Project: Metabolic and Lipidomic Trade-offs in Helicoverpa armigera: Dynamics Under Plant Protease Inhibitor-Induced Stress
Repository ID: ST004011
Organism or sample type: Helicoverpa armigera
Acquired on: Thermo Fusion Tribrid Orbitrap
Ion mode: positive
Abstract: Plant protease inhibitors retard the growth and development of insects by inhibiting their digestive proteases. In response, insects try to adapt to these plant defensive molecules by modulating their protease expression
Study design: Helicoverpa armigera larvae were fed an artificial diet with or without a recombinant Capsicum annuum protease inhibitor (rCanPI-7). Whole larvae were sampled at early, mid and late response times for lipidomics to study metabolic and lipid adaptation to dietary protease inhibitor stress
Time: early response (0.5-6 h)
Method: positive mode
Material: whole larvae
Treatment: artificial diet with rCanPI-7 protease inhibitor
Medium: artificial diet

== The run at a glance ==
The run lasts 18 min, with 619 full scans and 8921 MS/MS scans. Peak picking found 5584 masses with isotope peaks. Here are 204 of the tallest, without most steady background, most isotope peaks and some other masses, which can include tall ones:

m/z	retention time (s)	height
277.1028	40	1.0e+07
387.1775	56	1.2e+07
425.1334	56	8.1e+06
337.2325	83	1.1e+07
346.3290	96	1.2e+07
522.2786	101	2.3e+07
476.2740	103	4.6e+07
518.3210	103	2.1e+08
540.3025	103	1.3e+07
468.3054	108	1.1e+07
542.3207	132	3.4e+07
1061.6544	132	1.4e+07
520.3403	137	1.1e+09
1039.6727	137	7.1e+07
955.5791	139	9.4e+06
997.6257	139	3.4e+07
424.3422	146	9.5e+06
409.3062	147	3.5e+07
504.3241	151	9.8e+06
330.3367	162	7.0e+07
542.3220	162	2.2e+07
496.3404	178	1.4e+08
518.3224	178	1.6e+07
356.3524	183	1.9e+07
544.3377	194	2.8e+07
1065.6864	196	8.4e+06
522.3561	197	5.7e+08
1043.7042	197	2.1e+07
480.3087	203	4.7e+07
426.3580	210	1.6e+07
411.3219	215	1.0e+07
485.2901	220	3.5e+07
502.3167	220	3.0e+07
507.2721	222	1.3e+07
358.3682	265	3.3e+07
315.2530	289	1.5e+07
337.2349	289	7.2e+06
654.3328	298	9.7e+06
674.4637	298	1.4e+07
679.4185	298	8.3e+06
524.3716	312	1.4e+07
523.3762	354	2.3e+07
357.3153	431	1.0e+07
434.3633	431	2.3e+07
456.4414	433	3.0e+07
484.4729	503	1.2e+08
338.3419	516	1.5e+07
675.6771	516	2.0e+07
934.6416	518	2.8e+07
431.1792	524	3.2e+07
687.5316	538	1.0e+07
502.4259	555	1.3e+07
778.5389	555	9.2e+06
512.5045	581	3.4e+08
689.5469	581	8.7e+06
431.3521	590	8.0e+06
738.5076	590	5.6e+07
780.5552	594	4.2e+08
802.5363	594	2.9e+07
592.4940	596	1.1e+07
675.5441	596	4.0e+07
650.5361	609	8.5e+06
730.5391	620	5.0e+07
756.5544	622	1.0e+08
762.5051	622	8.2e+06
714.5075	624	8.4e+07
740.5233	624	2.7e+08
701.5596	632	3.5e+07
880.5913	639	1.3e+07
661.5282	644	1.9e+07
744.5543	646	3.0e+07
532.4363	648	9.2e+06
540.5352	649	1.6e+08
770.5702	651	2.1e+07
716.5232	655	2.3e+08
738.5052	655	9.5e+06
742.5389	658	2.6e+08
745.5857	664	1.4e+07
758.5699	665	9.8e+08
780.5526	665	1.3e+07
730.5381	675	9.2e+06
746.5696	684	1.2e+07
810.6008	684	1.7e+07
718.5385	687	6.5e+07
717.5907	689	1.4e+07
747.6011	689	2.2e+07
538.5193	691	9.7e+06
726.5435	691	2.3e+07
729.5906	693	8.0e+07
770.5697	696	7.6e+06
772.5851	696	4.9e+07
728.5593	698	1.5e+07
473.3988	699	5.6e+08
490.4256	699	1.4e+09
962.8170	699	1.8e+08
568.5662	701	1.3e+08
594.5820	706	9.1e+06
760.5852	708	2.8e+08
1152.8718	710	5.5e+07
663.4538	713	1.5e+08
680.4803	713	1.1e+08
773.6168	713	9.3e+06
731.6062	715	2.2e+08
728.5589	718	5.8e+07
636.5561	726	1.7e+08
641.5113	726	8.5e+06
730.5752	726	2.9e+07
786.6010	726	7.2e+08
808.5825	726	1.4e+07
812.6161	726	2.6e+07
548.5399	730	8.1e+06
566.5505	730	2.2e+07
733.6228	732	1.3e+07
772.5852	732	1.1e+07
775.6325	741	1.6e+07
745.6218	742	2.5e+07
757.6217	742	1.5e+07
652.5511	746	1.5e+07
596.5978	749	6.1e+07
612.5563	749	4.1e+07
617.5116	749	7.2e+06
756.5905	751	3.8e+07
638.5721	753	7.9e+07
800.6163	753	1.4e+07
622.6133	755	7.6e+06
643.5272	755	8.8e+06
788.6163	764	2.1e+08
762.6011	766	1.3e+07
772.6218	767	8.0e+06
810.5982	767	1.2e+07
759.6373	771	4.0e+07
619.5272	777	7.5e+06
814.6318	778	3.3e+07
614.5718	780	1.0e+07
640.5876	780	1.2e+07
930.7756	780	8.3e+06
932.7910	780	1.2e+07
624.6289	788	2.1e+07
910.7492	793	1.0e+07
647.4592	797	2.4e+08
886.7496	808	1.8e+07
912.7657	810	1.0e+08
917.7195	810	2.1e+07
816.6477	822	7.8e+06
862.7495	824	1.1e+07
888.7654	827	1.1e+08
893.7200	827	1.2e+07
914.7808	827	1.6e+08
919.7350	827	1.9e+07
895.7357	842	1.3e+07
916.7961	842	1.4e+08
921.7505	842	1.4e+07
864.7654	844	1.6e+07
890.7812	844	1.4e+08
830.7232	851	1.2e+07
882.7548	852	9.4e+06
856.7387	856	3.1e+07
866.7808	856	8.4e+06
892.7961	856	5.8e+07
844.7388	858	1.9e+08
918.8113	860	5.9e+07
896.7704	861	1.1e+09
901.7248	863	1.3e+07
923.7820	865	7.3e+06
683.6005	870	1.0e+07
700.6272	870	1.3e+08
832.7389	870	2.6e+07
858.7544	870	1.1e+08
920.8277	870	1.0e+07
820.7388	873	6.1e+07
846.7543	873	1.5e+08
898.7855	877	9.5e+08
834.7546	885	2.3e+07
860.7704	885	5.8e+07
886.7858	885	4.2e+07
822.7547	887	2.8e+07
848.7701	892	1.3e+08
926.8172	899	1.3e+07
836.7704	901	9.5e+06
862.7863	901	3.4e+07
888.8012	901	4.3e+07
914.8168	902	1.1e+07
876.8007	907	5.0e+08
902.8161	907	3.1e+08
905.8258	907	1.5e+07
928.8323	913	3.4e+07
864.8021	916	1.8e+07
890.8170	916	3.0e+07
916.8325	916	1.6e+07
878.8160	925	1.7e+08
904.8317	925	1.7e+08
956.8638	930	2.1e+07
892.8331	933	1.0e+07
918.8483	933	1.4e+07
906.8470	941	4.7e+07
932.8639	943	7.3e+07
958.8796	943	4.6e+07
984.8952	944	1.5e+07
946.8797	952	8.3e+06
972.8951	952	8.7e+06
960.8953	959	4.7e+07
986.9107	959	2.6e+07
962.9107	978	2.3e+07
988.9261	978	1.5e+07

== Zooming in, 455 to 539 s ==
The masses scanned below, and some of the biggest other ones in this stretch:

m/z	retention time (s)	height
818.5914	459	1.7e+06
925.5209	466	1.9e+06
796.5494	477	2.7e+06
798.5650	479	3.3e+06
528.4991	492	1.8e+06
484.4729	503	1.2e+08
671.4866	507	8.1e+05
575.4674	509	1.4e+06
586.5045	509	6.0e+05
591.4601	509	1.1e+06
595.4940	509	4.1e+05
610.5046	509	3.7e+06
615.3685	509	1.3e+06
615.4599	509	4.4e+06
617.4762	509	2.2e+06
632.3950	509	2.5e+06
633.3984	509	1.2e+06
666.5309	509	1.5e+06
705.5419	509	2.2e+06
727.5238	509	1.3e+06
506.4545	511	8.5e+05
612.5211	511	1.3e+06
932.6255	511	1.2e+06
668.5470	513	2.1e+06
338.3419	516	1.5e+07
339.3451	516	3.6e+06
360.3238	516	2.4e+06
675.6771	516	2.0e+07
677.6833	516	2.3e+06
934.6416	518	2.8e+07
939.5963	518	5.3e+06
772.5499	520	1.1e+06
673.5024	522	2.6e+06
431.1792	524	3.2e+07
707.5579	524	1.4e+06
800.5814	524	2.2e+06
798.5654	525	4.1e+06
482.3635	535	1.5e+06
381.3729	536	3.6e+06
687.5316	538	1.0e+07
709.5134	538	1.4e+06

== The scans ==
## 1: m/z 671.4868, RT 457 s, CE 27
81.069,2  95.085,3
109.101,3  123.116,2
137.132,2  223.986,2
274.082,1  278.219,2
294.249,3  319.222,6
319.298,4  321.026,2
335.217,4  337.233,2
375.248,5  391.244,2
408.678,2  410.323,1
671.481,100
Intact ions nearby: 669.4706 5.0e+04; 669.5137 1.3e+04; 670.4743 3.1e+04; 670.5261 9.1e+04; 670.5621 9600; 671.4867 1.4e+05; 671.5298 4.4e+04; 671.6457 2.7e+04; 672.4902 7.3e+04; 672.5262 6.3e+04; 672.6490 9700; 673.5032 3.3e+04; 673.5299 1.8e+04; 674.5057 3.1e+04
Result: Tentative composition C39H68NaO7+.

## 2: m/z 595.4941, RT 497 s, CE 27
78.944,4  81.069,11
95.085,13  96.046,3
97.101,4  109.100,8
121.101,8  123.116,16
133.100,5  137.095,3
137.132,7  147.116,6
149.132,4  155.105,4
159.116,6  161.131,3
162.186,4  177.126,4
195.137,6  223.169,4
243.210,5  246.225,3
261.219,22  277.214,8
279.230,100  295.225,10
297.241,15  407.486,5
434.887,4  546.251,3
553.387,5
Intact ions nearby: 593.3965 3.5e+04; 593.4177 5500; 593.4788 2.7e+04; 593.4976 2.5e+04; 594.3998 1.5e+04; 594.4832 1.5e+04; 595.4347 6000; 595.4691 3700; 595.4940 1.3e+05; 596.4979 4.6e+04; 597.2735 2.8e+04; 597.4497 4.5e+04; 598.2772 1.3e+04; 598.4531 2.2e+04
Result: Tentative composition C36H67O6+. Confidence 0.76.

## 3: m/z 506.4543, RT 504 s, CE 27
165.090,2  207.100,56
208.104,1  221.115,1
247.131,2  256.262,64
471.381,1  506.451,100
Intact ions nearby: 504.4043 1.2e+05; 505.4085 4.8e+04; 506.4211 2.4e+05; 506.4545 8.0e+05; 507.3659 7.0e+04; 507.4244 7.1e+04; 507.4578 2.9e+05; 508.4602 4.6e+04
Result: Ion formula C30H61NNaO3+; adduct and structure open. Another ion of the same compound would help confirm this. Confidence 0.90.

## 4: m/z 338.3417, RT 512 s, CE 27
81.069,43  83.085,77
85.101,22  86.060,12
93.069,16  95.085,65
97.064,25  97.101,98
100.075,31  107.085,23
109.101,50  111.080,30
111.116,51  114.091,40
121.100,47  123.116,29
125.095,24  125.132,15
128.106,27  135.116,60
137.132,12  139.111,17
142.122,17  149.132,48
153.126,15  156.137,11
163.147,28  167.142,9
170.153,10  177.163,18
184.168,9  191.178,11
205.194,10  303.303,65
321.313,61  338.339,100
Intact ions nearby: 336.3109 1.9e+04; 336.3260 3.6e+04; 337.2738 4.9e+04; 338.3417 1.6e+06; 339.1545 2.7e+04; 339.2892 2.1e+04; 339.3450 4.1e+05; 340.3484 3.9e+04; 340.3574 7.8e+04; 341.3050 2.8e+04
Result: Ion formula C22H44NO+; adduct and structure open. Confidence 1.00. Likely class: Fatty Acyls.

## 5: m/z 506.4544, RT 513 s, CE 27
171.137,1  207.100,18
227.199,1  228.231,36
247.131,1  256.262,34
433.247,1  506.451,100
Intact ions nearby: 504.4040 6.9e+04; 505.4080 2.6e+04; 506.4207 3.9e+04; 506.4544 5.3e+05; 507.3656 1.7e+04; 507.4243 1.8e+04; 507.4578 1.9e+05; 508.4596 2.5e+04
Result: Ion formula C30H61NNaO3+; adduct and structure open. Another ion of the same compound would help confirm this. Confidence 0.90.

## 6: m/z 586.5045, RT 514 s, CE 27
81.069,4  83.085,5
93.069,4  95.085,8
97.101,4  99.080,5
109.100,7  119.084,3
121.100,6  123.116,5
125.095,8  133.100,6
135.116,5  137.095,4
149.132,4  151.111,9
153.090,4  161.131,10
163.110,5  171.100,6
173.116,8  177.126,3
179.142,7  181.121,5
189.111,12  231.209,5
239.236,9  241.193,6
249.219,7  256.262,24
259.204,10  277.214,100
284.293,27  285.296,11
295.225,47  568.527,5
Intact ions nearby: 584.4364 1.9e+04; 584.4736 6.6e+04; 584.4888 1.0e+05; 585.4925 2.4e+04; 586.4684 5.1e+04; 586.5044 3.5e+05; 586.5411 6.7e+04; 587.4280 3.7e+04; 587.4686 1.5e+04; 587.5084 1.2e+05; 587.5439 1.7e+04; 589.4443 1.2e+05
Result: Ion formula C34H68NO6+; adduct and structure open. Confidence 0.98.

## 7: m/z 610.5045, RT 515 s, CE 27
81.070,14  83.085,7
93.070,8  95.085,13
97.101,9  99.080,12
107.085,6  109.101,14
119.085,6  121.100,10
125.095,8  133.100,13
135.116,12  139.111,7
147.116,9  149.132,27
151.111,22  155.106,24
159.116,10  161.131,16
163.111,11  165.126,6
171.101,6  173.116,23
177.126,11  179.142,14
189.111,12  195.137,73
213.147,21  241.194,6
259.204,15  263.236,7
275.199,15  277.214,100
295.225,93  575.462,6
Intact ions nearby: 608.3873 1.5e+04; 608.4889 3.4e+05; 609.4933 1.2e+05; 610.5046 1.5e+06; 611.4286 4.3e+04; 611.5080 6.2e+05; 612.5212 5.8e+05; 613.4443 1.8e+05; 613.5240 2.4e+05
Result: Likely formula C36H64O6 ([M+NH4]+, ion C36H68NO6+). Confidence 0.76.

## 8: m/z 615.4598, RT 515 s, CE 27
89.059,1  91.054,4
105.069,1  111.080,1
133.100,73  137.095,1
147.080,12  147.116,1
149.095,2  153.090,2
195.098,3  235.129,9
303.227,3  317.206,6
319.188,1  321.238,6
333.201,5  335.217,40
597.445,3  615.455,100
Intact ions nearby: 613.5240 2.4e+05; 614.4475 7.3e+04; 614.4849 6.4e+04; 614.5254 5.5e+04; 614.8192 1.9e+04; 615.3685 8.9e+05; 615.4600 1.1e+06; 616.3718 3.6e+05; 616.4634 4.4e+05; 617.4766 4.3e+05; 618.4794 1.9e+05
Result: Appears at about the same time as scan 7, and together they fit one molecule, C36H64O6, as [M+NH4]+ there and [M+Na]+ here. The ion is then C36H64NaO6+.
Candidates for C36H64O6 [M+Na]+, with the chance of each:
- CCCCCCCCC=CCCCCCCC(OC(=O)CCCCCCCC=CCCCCCCCC(=O)O)C(=O)O 7%
- 12-(12-hydroxy-2-oxooctadec-9-enoyl)oxyoctadec-9-enoic acid, CCCCCCC(O)CC=CCCCCCCC(=O)C(=O)OC(CC=CCCCCCCCC(=O)O)CCCCCC 4%
- none of these 89%

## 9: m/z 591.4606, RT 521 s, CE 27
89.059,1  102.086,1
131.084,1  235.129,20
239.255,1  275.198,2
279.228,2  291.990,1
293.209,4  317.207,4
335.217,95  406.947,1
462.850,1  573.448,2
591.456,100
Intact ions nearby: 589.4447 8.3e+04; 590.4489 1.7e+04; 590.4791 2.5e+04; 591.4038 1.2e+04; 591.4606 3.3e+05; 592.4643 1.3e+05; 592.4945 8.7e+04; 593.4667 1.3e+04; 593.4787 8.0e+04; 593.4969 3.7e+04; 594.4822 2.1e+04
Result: Likely formula C34H64O6 ([M+Na]+, ion C34H64NaO6+). Another ion of the same compound would help confirm this. Confidence 0.91.

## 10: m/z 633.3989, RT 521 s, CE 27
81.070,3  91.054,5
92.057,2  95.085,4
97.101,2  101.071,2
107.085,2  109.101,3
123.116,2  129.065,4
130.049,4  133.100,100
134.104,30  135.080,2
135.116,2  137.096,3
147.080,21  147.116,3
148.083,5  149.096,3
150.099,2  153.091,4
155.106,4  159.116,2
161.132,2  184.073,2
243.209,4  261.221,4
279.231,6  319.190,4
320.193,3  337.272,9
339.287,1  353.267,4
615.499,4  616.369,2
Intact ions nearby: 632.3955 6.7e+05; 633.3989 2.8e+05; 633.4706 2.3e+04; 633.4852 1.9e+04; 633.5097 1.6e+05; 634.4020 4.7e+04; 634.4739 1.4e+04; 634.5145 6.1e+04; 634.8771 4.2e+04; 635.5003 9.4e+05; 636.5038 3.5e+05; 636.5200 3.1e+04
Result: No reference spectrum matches. Formula candidates: C30H58N4O8P+, score 0.46. Low-mass fragments fit 133.100 C10H13+.

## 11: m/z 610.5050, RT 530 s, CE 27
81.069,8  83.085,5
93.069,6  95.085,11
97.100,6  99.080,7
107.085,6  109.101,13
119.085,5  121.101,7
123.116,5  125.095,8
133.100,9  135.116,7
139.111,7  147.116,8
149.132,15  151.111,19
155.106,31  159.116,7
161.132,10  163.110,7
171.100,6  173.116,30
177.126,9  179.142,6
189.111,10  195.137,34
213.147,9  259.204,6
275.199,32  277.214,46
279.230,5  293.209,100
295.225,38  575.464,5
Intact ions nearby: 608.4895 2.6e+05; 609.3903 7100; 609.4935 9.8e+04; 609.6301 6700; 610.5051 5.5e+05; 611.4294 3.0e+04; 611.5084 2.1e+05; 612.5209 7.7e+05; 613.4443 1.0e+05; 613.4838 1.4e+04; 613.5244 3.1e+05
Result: Likely formula C36H64O6 ([M+NH4]+, ion C36H68NO6+). This scan alone may not settle the call. Confidence 0.91.

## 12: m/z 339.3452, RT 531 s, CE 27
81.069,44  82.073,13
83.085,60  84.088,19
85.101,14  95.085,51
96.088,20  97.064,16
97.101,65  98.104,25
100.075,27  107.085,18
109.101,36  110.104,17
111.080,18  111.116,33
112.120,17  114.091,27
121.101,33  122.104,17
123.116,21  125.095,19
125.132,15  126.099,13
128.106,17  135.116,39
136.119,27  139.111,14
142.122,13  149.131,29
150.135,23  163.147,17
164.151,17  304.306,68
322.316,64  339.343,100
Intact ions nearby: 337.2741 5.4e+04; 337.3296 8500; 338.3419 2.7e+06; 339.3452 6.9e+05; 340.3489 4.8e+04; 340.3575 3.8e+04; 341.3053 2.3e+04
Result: Ion formula C22H44NO+; adduct and structure open. Confidence 0.98. Likely class: Fatty Acyls. What was isolated is the M+1 isotope of that ion.

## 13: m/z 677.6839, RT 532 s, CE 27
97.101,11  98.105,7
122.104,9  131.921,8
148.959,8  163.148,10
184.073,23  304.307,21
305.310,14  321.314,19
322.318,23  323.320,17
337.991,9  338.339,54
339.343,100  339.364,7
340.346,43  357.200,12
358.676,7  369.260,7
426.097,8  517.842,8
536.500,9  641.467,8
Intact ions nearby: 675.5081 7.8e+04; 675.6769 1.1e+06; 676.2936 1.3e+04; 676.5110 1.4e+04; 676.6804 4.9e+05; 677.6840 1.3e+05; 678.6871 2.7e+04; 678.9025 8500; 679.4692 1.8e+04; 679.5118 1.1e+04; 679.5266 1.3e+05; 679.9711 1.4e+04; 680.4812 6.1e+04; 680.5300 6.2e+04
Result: Tentative composition C44H87N2O2+. What was isolated is the M+2 isotope of that ion.

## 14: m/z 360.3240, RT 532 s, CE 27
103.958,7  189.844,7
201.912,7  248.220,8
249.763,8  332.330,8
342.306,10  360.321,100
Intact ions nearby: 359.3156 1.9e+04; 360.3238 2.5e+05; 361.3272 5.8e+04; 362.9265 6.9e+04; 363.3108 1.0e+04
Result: This mass peaks at the same time as that of scan 4, and together they fit one molecule, C22H43NO, as [M+H]+ there and [M+Na]+ here. So this ion is probably C22H43NNaO+.

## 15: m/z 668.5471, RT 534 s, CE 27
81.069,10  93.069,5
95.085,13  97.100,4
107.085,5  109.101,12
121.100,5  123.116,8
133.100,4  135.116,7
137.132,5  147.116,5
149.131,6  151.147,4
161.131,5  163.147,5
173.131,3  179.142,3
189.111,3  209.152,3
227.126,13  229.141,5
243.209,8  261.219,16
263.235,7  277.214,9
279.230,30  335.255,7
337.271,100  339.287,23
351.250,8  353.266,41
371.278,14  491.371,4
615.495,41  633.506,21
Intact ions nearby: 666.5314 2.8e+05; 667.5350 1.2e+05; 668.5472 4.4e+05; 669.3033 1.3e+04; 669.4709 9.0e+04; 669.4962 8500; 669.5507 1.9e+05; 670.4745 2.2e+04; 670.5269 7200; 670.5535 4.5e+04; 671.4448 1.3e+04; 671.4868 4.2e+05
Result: Tentative composition C39H74NO7+.

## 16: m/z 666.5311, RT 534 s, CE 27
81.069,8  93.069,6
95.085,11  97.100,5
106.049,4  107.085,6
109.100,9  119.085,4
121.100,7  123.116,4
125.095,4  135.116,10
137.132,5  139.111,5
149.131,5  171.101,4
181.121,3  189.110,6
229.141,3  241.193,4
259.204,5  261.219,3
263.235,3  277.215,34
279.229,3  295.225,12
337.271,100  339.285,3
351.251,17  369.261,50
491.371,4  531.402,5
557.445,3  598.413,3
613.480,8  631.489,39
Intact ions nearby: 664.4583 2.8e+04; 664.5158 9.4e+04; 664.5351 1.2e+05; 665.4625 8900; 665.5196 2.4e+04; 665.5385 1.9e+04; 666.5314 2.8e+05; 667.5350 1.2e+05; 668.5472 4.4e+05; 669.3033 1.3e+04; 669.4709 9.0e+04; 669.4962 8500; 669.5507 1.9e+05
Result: Tentative composition C39H72NO7+.

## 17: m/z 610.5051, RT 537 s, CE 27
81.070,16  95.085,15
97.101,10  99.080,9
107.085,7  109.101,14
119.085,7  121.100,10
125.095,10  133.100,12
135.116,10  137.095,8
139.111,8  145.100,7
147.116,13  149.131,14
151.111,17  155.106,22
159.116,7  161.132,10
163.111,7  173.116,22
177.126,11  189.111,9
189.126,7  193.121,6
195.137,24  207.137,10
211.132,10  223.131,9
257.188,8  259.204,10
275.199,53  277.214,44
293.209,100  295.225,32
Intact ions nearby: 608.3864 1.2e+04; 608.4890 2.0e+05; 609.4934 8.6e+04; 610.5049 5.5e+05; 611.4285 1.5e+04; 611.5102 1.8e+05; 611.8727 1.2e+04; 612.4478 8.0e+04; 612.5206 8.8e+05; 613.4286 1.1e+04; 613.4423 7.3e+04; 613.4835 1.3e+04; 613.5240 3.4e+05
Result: Likely formula C36H64O6 ([M+NH4]+, ion C36H68NO6+). This scan alone may not settle the call. Confidence 0.91.

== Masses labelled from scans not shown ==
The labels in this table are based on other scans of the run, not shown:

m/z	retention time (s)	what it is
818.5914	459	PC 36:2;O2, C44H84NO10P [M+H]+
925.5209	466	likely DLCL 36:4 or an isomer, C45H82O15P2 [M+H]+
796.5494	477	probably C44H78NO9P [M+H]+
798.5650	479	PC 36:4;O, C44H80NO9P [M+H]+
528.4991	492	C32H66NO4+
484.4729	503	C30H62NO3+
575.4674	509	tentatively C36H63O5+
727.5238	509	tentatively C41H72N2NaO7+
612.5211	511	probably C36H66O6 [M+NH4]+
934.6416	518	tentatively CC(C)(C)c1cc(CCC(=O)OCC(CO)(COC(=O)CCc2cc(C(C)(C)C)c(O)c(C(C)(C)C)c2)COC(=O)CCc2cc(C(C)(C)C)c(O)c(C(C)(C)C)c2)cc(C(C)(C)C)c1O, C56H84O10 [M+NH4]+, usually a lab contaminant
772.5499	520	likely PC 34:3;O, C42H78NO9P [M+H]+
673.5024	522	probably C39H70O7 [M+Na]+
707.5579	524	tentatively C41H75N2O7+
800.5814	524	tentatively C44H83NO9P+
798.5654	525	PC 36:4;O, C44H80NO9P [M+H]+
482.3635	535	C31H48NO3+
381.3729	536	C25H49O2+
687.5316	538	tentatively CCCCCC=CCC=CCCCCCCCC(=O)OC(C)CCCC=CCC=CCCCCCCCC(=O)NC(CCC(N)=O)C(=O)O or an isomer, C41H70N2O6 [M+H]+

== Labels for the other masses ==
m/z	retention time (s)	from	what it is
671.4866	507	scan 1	tentatively C39H68NaO7+
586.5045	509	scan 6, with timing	probably [M+NH4]+ of the molecule that gives 591.4601 (C34H64O6)
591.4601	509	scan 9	probably C34H64O6 [M+Na]+
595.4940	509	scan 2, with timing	probably [M+H]+ of the molecule that gives 612.5211 (C36H66O6)
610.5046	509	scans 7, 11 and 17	probably C36H64O6 [M+NH4]+
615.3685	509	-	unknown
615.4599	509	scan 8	probably C36H64O6 [M+Na]+
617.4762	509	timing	probably [M+Na]+ of the molecule that gives 612.5211 (C36H66O6)
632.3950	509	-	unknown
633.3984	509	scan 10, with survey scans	probably an isotope peak of 632.3950
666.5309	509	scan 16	tentatively C39H72NO7+
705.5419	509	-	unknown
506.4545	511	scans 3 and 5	probably C30H61NNaO3+
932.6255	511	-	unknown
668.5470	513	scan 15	tentatively C39H74NO7+
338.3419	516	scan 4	C22H44NO+, which with 360.3238 and 675.6771 fits [M+H]+ of C22H43NO
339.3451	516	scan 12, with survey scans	probably an isotope peak of 338.3419
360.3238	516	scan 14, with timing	probably [M+Na]+ of the molecule that gives 338.3419 (C22H43NO)
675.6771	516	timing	probably [2M+H]+ of the molecule that gives 338.3419 (C22H43NO)
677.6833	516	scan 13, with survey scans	probably an isotope peak of 675.6771
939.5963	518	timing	probably [M+Na]+ of the molecule that gives 934.6416 (C56H84O10), usually a lab contaminant
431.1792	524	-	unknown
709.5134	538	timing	probably [M+Na]+ of the molecule that gives 687.5316 (C41H70N2O6)

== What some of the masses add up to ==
- At 509 s, 2 masses probably come from one molecule, C34H64O6: 591.4601 [M+Na]+ and 586.5045 [M+NH4]+.
- At 511 s, 3 masses probably come from one molecule, C36H66O6: 612.5211 [M+NH4]+, 595.4940 [M+H]+ and 617.4762 [M+Na]+.
- At 516 s, 3 masses probably come from one molecule, C22H43NO: 338.3419 [M+H]+, 360.3238 [M+Na]+ and 675.6771 [2M+H]+.
- At 518 s, 2 masses probably come from one molecule, tentatively CC(C)(C)c1cc(CCC(=O)OCC(CO)(COC(=O)CCc2cc(C(C)(C)C)c(O)c(C(C)(C)C)c2)COC(=O)CCc2cc(C(C)(C)C)c(O)c(C(C)(C)C)c2)cc(C(C)(C)C)c1O (C56H84O10), usually a lab contaminant: 934.6416 [M+NH4]+ and 939.5963 [M+Na]+.
- At 538 s, 2 masses probably come from one molecule, tentatively CCCCCC=CCC=CCCCCCCCC(=O)OC(C)CCCC=CCC=CCCCCCCCC(=O)NC(CCC(N)=O)C(=O)O or an isomer (C41H70N2O6): 687.5316 [M+H]+ and 709.5134 [M+Na]+.